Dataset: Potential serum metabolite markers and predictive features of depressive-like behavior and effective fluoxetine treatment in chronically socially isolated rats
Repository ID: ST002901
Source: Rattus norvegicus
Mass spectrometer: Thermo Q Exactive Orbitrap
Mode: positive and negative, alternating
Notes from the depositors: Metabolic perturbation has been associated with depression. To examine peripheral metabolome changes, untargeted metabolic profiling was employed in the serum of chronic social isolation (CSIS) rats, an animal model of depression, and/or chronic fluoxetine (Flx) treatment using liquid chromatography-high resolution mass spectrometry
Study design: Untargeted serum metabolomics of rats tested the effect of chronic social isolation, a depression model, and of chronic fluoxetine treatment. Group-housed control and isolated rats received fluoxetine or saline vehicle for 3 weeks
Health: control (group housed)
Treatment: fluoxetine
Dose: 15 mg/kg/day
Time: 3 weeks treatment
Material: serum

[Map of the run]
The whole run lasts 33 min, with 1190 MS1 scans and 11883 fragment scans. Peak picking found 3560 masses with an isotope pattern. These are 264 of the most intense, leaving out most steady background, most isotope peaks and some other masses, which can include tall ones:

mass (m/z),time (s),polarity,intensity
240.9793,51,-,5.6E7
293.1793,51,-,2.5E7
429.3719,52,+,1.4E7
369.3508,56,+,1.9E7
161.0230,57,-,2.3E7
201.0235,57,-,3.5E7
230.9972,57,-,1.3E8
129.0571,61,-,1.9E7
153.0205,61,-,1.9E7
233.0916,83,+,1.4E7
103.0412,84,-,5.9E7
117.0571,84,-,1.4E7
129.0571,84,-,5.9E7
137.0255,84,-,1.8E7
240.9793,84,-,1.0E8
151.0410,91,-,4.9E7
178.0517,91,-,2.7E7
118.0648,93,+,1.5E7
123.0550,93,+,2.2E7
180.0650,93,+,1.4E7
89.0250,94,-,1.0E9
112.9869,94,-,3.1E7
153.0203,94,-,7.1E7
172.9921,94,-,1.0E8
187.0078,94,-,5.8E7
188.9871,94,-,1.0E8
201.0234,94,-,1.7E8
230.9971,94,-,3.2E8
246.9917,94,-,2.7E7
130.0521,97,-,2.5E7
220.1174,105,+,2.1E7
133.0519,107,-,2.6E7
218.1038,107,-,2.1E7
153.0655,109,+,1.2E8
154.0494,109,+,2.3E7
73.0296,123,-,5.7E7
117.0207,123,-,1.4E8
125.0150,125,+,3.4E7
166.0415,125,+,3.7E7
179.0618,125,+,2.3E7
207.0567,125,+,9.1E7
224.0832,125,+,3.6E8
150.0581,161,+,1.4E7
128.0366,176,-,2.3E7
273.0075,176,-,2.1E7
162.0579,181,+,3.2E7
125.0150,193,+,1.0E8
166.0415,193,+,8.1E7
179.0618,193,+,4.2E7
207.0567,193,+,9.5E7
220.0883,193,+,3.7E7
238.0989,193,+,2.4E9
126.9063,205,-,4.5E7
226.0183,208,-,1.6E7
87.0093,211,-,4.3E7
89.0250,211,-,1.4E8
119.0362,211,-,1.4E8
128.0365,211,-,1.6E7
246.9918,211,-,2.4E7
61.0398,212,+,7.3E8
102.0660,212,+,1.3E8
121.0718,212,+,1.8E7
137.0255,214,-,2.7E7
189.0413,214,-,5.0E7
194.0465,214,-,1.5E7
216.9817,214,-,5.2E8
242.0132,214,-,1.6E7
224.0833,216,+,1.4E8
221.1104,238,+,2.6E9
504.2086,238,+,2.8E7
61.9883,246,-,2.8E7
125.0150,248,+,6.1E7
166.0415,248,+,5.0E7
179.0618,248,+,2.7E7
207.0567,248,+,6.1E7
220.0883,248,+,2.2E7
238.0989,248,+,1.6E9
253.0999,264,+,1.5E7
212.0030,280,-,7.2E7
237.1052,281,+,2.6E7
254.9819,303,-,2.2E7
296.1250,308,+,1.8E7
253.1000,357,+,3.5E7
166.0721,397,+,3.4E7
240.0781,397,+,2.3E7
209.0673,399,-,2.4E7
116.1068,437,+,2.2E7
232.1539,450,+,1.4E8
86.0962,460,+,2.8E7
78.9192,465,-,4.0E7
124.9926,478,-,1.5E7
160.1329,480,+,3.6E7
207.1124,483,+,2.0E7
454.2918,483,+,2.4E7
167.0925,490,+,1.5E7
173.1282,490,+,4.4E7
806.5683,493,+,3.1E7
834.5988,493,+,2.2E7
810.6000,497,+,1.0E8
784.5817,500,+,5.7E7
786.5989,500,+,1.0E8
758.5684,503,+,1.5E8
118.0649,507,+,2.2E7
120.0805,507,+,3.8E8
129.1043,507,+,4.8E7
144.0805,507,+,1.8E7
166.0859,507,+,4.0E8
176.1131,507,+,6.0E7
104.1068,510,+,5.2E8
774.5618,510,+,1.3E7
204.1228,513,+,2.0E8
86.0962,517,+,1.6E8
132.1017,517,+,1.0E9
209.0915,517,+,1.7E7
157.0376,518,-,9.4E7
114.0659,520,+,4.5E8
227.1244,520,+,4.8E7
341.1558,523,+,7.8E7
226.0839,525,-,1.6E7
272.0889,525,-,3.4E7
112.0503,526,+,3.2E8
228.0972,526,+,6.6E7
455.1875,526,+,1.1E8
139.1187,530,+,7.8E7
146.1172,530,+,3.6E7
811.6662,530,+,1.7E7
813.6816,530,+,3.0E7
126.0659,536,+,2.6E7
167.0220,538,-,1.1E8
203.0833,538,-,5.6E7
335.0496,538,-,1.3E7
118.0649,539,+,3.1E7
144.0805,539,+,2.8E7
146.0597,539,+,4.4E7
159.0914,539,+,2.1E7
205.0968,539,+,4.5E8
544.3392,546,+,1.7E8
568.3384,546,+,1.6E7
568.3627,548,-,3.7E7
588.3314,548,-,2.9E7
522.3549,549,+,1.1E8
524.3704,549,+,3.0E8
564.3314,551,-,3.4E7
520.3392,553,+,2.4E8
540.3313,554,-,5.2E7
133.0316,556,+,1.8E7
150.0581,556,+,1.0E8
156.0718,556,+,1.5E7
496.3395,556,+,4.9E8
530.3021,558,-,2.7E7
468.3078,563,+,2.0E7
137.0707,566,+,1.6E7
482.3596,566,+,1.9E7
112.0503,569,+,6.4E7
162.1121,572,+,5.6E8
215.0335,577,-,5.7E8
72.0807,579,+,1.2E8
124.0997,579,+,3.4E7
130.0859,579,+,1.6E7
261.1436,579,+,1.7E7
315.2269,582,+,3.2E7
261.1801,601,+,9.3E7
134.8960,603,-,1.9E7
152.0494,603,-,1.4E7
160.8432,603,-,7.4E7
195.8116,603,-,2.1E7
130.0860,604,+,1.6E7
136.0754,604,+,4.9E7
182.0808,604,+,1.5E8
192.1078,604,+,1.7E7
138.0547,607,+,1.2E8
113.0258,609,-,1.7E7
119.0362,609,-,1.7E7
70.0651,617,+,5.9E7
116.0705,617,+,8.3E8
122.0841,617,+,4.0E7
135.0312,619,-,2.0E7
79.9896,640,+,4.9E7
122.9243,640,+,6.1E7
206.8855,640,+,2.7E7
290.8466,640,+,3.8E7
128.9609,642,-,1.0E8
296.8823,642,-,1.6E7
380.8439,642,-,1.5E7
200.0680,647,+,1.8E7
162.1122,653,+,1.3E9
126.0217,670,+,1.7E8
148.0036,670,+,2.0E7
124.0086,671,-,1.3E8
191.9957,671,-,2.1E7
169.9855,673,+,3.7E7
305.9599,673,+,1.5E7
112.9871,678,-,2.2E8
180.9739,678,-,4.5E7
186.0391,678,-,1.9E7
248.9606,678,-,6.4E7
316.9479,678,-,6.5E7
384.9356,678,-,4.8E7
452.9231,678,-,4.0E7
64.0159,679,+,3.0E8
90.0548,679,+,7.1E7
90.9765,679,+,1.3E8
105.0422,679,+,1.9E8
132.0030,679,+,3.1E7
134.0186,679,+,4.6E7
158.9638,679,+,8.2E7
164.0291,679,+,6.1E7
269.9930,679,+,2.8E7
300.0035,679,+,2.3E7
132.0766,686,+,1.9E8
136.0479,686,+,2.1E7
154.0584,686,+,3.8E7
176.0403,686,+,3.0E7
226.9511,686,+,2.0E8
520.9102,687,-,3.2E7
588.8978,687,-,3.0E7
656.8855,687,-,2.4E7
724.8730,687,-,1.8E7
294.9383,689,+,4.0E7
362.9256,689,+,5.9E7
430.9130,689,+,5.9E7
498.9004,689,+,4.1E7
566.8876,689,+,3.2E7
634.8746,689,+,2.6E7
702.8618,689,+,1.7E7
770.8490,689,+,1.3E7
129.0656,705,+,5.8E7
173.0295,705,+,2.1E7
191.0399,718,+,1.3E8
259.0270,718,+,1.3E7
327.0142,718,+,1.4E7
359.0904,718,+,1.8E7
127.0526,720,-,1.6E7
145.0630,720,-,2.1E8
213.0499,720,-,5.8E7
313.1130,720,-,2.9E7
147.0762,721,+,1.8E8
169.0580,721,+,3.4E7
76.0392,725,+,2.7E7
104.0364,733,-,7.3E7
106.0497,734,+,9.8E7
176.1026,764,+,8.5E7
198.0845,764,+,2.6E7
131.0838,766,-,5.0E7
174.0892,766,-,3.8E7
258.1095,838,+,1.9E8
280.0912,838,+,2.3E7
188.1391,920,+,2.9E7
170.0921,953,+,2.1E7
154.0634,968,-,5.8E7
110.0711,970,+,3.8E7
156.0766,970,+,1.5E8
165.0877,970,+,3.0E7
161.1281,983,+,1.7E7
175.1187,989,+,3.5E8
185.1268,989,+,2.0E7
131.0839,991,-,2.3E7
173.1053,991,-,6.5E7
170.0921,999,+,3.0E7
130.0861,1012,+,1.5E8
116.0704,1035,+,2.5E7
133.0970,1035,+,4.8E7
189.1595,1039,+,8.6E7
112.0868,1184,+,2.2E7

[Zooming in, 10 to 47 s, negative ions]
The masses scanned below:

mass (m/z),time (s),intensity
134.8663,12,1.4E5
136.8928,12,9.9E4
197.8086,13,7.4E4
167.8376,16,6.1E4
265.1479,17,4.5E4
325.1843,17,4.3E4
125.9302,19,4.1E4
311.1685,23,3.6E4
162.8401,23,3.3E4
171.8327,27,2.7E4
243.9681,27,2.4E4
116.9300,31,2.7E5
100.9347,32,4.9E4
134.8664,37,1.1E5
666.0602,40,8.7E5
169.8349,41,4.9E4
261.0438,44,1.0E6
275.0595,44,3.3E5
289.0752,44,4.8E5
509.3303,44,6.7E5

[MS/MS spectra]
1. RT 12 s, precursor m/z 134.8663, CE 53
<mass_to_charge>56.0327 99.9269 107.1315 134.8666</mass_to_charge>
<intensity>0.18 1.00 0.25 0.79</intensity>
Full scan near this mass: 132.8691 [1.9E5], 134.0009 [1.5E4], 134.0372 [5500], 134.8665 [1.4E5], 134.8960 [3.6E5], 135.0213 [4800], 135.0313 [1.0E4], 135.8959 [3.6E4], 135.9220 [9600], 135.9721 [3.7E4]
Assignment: Likely inorganic or metal-containing ion. This scan alone may not settle the call. Estimated probability 0.78. The spectrum may be mixed.

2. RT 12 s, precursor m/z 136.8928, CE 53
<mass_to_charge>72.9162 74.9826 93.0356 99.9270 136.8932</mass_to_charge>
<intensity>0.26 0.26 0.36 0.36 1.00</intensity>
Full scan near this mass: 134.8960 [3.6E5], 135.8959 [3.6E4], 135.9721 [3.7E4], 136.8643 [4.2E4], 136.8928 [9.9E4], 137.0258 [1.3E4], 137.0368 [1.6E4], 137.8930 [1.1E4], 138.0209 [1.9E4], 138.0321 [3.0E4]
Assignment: Likely inorganic or metal-containing ion. Estimated probability 0.65.

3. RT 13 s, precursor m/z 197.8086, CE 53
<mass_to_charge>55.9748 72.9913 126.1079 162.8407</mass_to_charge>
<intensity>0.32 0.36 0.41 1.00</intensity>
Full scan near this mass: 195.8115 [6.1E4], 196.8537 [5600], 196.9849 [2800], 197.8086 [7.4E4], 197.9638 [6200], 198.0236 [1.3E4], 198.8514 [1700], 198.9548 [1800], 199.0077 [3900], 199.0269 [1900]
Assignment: Likely inorganic or metal-containing ion. This scan alone may not settle the call. Estimated probability 0.78.

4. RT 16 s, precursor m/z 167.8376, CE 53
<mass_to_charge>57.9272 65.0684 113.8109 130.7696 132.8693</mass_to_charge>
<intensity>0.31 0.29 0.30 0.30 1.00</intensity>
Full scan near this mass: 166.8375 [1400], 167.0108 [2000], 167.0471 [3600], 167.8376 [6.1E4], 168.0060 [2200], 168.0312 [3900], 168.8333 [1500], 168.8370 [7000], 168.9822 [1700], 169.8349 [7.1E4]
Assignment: Likely inorganic or metal-containing ion. This scan alone may not settle the call. Estimated probability 0.78.

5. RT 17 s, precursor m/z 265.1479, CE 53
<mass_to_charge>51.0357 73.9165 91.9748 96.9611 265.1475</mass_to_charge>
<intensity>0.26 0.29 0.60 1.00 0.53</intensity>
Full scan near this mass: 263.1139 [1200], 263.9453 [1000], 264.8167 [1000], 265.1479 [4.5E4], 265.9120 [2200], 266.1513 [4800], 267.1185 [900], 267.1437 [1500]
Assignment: Best ion formula, uncertain: C12H25O4S-.

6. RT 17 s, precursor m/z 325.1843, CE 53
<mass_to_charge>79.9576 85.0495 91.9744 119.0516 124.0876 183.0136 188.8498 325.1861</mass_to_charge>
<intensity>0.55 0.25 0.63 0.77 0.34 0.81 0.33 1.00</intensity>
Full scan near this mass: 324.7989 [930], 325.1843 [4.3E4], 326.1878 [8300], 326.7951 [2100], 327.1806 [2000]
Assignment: C18H29O3S-; most likely C18H30O3S as [M-H]-. No structure assigned. Estimated probability 0.85. Class: Benzene and substituted derivatives. This scan alone may not settle the call.
Chance of each structure for C18H30O3S [M-H]-: 4-dodecan-3-ylbenzenesulfonic acid, CCCCCCCCCC(CC)c1ccc(S(=O)(=O)O)cc1, p=0.22 | 4-dodecan-5-ylbenzenesulfonic acid, CCCCCCCC(CCCC)c1ccc(S(=O)(=O)O)cc1, p=0.12 | Dodecylbenzenesulfonic acid, CCCCCCCCCCCCc1ccc(S(=O)(=O)O)cc1, p=0.10 | 4-dodecan-4-ylbenzenesulfonic acid, CCCCCCCCC(CCC)c1ccc(S(=O)(=O)O)cc1, p=0.04 | 4-dodecan-6-ylbenzenesulfonic acid, CCCCCCC(CCCCC)c1ccc(S(=O)(=O)O)cc1, p=0.04 | other, p=0.48
Assigned peaks: 119.0516 C8H7O- | 183.0136 C8H7O3S- | 325.1861 C18H29O3S- precursor

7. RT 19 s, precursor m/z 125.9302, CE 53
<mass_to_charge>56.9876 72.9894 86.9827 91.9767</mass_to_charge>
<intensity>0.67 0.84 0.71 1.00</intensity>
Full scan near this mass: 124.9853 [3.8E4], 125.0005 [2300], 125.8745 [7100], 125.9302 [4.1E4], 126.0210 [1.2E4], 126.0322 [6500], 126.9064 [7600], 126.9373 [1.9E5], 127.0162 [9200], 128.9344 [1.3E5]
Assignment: Likely inorganic or metal-containing ion. Estimated probability 0.65.

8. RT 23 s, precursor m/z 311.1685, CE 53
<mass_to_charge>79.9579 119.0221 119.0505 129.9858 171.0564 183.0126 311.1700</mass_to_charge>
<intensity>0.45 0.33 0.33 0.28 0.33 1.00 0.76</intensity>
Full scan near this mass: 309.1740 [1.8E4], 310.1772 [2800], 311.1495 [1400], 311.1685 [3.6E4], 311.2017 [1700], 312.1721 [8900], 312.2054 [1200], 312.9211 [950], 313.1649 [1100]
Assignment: C17H27O3S-; most likely C17H28O3S as [M-H]-. No structure assigned. Estimated probability 0.93.
Chance of each structure for C17H28O3S [M-H]-: 4-undecan-3-ylbenzenesulfonic acid, CCCCCCCCC(CC)c1ccc(S(=O)(=O)O)cc1, p=0.10 | C11-LAS, CCCCCCC(CCCC)c1ccc(S(=O)(=O)O)cc1, p=0.07 | 4-undecan-6-ylbenzenesulfonic acid, CCCCCC(CCCCC)c1ccc(S(=O)(=O)O)cc1, p=0.05 | 4-undecan-2-ylbenzenesulfonic acid, CCCCCCCCCC(C)c1ccc(S(=O)(=O)O)cc1, p=0.04 | other, p=0.74
Assigned peaks: 119.0505 C8H7O- | 183.0126 C8H7O3S- | 311.1700 C17H27O3S- precursor

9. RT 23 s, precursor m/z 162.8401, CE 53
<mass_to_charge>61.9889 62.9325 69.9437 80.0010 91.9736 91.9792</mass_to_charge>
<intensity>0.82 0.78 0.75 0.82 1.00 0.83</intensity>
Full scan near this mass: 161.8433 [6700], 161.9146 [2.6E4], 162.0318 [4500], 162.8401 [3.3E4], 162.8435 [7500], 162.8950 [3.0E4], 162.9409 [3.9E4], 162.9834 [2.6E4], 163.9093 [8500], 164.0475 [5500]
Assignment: Likely inorganic or metal-containing ion. Estimated probability 0.65. The spectrum may be mixed.

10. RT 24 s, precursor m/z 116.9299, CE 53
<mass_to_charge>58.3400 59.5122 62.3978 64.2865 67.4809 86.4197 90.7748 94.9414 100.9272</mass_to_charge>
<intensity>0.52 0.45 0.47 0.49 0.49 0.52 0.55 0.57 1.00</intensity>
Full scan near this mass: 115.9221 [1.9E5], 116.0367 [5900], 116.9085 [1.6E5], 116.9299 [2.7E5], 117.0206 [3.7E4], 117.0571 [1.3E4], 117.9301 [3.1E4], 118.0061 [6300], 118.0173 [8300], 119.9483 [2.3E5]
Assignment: Likely inorganic or metal-containing ion. This scan alone may not settle the call. Estimated probability 0.78.

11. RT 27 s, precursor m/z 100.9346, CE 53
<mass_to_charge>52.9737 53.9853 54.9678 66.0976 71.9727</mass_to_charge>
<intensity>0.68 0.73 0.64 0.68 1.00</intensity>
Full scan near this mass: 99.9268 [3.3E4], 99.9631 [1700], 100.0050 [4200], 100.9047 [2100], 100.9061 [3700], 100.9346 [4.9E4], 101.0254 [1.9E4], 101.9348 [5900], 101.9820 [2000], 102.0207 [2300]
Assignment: Likely inorganic or metal-containing ion. Estimated probability 0.65.

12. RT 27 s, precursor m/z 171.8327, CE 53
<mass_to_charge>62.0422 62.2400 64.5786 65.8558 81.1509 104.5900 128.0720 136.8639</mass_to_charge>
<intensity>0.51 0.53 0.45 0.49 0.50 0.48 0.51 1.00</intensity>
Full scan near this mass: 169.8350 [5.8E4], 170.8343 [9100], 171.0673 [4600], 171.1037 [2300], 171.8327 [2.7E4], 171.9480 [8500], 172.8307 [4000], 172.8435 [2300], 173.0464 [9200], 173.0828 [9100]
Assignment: Likely inorganic or metal-containing ion. This scan alone may not settle the call. Estimated probability 0.77.

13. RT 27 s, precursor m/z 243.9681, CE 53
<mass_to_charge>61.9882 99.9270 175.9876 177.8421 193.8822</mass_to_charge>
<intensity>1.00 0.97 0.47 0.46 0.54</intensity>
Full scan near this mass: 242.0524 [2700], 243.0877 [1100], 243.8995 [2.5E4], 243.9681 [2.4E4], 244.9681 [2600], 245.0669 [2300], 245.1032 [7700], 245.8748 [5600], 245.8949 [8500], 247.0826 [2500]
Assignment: Likely inorganic or metal-containing ion. Estimated probability 0.65. The spectrum may be mixed.

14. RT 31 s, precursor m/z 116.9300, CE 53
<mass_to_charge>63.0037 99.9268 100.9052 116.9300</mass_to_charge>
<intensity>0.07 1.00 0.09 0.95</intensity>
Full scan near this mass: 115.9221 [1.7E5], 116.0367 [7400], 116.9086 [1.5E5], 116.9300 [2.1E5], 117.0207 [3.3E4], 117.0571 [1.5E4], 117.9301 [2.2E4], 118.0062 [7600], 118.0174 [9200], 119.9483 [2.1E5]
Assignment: Likely inorganic or metal-containing ion. This scan alone may not settle the call. Estimated probability 0.78.

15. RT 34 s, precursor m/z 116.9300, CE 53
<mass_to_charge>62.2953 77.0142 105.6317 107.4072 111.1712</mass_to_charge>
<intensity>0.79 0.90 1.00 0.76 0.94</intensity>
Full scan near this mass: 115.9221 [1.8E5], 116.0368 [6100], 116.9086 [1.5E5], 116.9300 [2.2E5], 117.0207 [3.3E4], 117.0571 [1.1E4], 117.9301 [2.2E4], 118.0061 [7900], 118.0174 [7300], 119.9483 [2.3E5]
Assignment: Likely inorganic or metal-containing ion. This scan alone may not settle the call. Estimated probability 0.78.

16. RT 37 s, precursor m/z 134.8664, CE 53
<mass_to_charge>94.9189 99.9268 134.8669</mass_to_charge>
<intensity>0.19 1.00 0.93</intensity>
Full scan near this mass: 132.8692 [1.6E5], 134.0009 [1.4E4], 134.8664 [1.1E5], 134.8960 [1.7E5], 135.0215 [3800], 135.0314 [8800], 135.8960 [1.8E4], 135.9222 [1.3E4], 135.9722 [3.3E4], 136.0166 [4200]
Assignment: Likely inorganic or metal-containing ion. This scan alone may not settle the call. Estimated probability 0.78. The spectrum may be mixed.

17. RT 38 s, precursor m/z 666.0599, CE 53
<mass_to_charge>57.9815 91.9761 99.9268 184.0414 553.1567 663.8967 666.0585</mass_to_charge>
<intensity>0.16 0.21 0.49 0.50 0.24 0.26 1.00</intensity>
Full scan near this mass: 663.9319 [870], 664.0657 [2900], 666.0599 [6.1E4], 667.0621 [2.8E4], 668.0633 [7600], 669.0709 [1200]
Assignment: Likely inorganic or metal-containing ion. Estimated probability 0.65.

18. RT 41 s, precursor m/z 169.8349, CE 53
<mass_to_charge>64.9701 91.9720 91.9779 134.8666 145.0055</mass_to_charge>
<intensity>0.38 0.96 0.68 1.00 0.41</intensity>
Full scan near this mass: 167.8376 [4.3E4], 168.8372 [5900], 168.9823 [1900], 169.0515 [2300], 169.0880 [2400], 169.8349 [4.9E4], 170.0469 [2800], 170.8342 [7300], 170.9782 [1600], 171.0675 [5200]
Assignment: Likely inorganic or metal-containing ion. Estimated probability 0.65.

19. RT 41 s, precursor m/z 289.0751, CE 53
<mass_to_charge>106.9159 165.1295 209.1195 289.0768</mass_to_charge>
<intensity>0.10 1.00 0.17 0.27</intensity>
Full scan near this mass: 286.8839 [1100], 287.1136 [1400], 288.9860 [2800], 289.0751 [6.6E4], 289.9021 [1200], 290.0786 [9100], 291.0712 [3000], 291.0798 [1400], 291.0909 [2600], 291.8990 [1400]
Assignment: Best ion formula, uncertain: C12H17O6S-. This scan alone may not settle the call. Estimated probability 0.76.
Assigned peaks: 165.1295 C11H17O- | 209.1195 C12H17O3- loss of SO3 | 289.0768 C12H17O6S- precursor

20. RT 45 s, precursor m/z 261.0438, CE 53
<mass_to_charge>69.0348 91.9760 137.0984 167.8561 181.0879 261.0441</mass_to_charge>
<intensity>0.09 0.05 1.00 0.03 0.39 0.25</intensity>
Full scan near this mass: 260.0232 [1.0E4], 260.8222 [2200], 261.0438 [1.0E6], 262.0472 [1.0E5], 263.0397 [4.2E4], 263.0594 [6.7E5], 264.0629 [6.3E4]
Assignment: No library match. No formula scored well. Losses from the precursor: SO3 to 181.0879.

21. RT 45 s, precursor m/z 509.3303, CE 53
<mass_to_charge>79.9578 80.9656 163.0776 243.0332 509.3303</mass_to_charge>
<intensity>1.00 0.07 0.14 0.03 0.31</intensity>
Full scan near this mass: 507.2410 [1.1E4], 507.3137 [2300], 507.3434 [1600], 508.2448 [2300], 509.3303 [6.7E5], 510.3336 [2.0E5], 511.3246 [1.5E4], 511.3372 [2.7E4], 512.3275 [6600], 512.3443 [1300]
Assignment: C29H49O5S-; most likely C29H50O5S as [M-H]-. No structure assigned. Estimated probability 0.87.
Chance of each structure for C29H50O5S [M-H]-: Cc1c(C)c2c(c(C)c1OS(=O)(=O)O)CCC(C)(CCCC(C)CCCC(C)CCCC(C)C)O2 (in silico), p=0.21 | other, p=0.79
Assigned peaks: 80.9656 HO3S- | 163.0776 C10H11O2- | 509.3303 C29H49O5S- precursor

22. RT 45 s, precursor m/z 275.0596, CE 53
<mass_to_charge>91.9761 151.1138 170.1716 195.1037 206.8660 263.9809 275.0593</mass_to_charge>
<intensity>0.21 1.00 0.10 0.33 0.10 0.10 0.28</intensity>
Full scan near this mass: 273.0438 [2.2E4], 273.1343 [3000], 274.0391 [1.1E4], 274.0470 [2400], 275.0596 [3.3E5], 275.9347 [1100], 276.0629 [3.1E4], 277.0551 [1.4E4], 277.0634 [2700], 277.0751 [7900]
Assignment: Best ion formula, uncertain: C11H15O6S-. This scan alone may not settle the call. Estimated probability 0.80.
Assigned peaks: 151.1138 C10H15O- | 195.1037 C11H15O3- loss of SO3 | 275.0593 C11H15O6S- precursor

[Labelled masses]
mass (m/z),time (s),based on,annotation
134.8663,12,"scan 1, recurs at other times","probably an inorganic or metal-containing ion (perhaps background, or a peak's tail)"
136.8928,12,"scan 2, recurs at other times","probably an inorganic or metal-containing ion (perhaps background, or a peak's tail)"
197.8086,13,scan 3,probably an inorganic or metal-containing ion
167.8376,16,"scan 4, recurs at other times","probably an inorganic or metal-containing ion (perhaps background, or a peak's tail)"
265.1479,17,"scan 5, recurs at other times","tentatively C12H25O4S- (perhaps background, or a peak's tail)"
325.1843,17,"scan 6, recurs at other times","probably C18H30O3S [M-H]- (perhaps background, or a peak's tail)"
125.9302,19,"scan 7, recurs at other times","probably an inorganic or metal-containing ion (perhaps background, or a peak's tail)"
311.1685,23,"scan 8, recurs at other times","probably C17H28O3S [M-H]- (perhaps background, or a peak's tail)"
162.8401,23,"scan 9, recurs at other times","probably an inorganic or metal-containing ion (perhaps background, or a peak's tail)"
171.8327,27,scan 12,probably an inorganic or metal-containing ion
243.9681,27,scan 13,probably an inorganic or metal-containing ion
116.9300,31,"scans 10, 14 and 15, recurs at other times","probably an inorganic or metal-containing ion (perhaps background, or a peak's tail)"
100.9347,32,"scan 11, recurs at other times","probably an inorganic or metal-containing ion (perhaps background, or a peak's tail)"
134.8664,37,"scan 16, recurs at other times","probably an inorganic or metal-containing ion (perhaps background, or a peak's tail)"
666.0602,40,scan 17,probably an inorganic or metal-containing ion
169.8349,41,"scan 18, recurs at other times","probably an inorganic or metal-containing ion (perhaps background, or a peak's tail)"
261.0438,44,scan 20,no label
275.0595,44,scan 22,tentatively C11H15O6S-
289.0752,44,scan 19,tentatively C12H17O6S-
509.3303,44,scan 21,probably C29H50O5S [M-H]-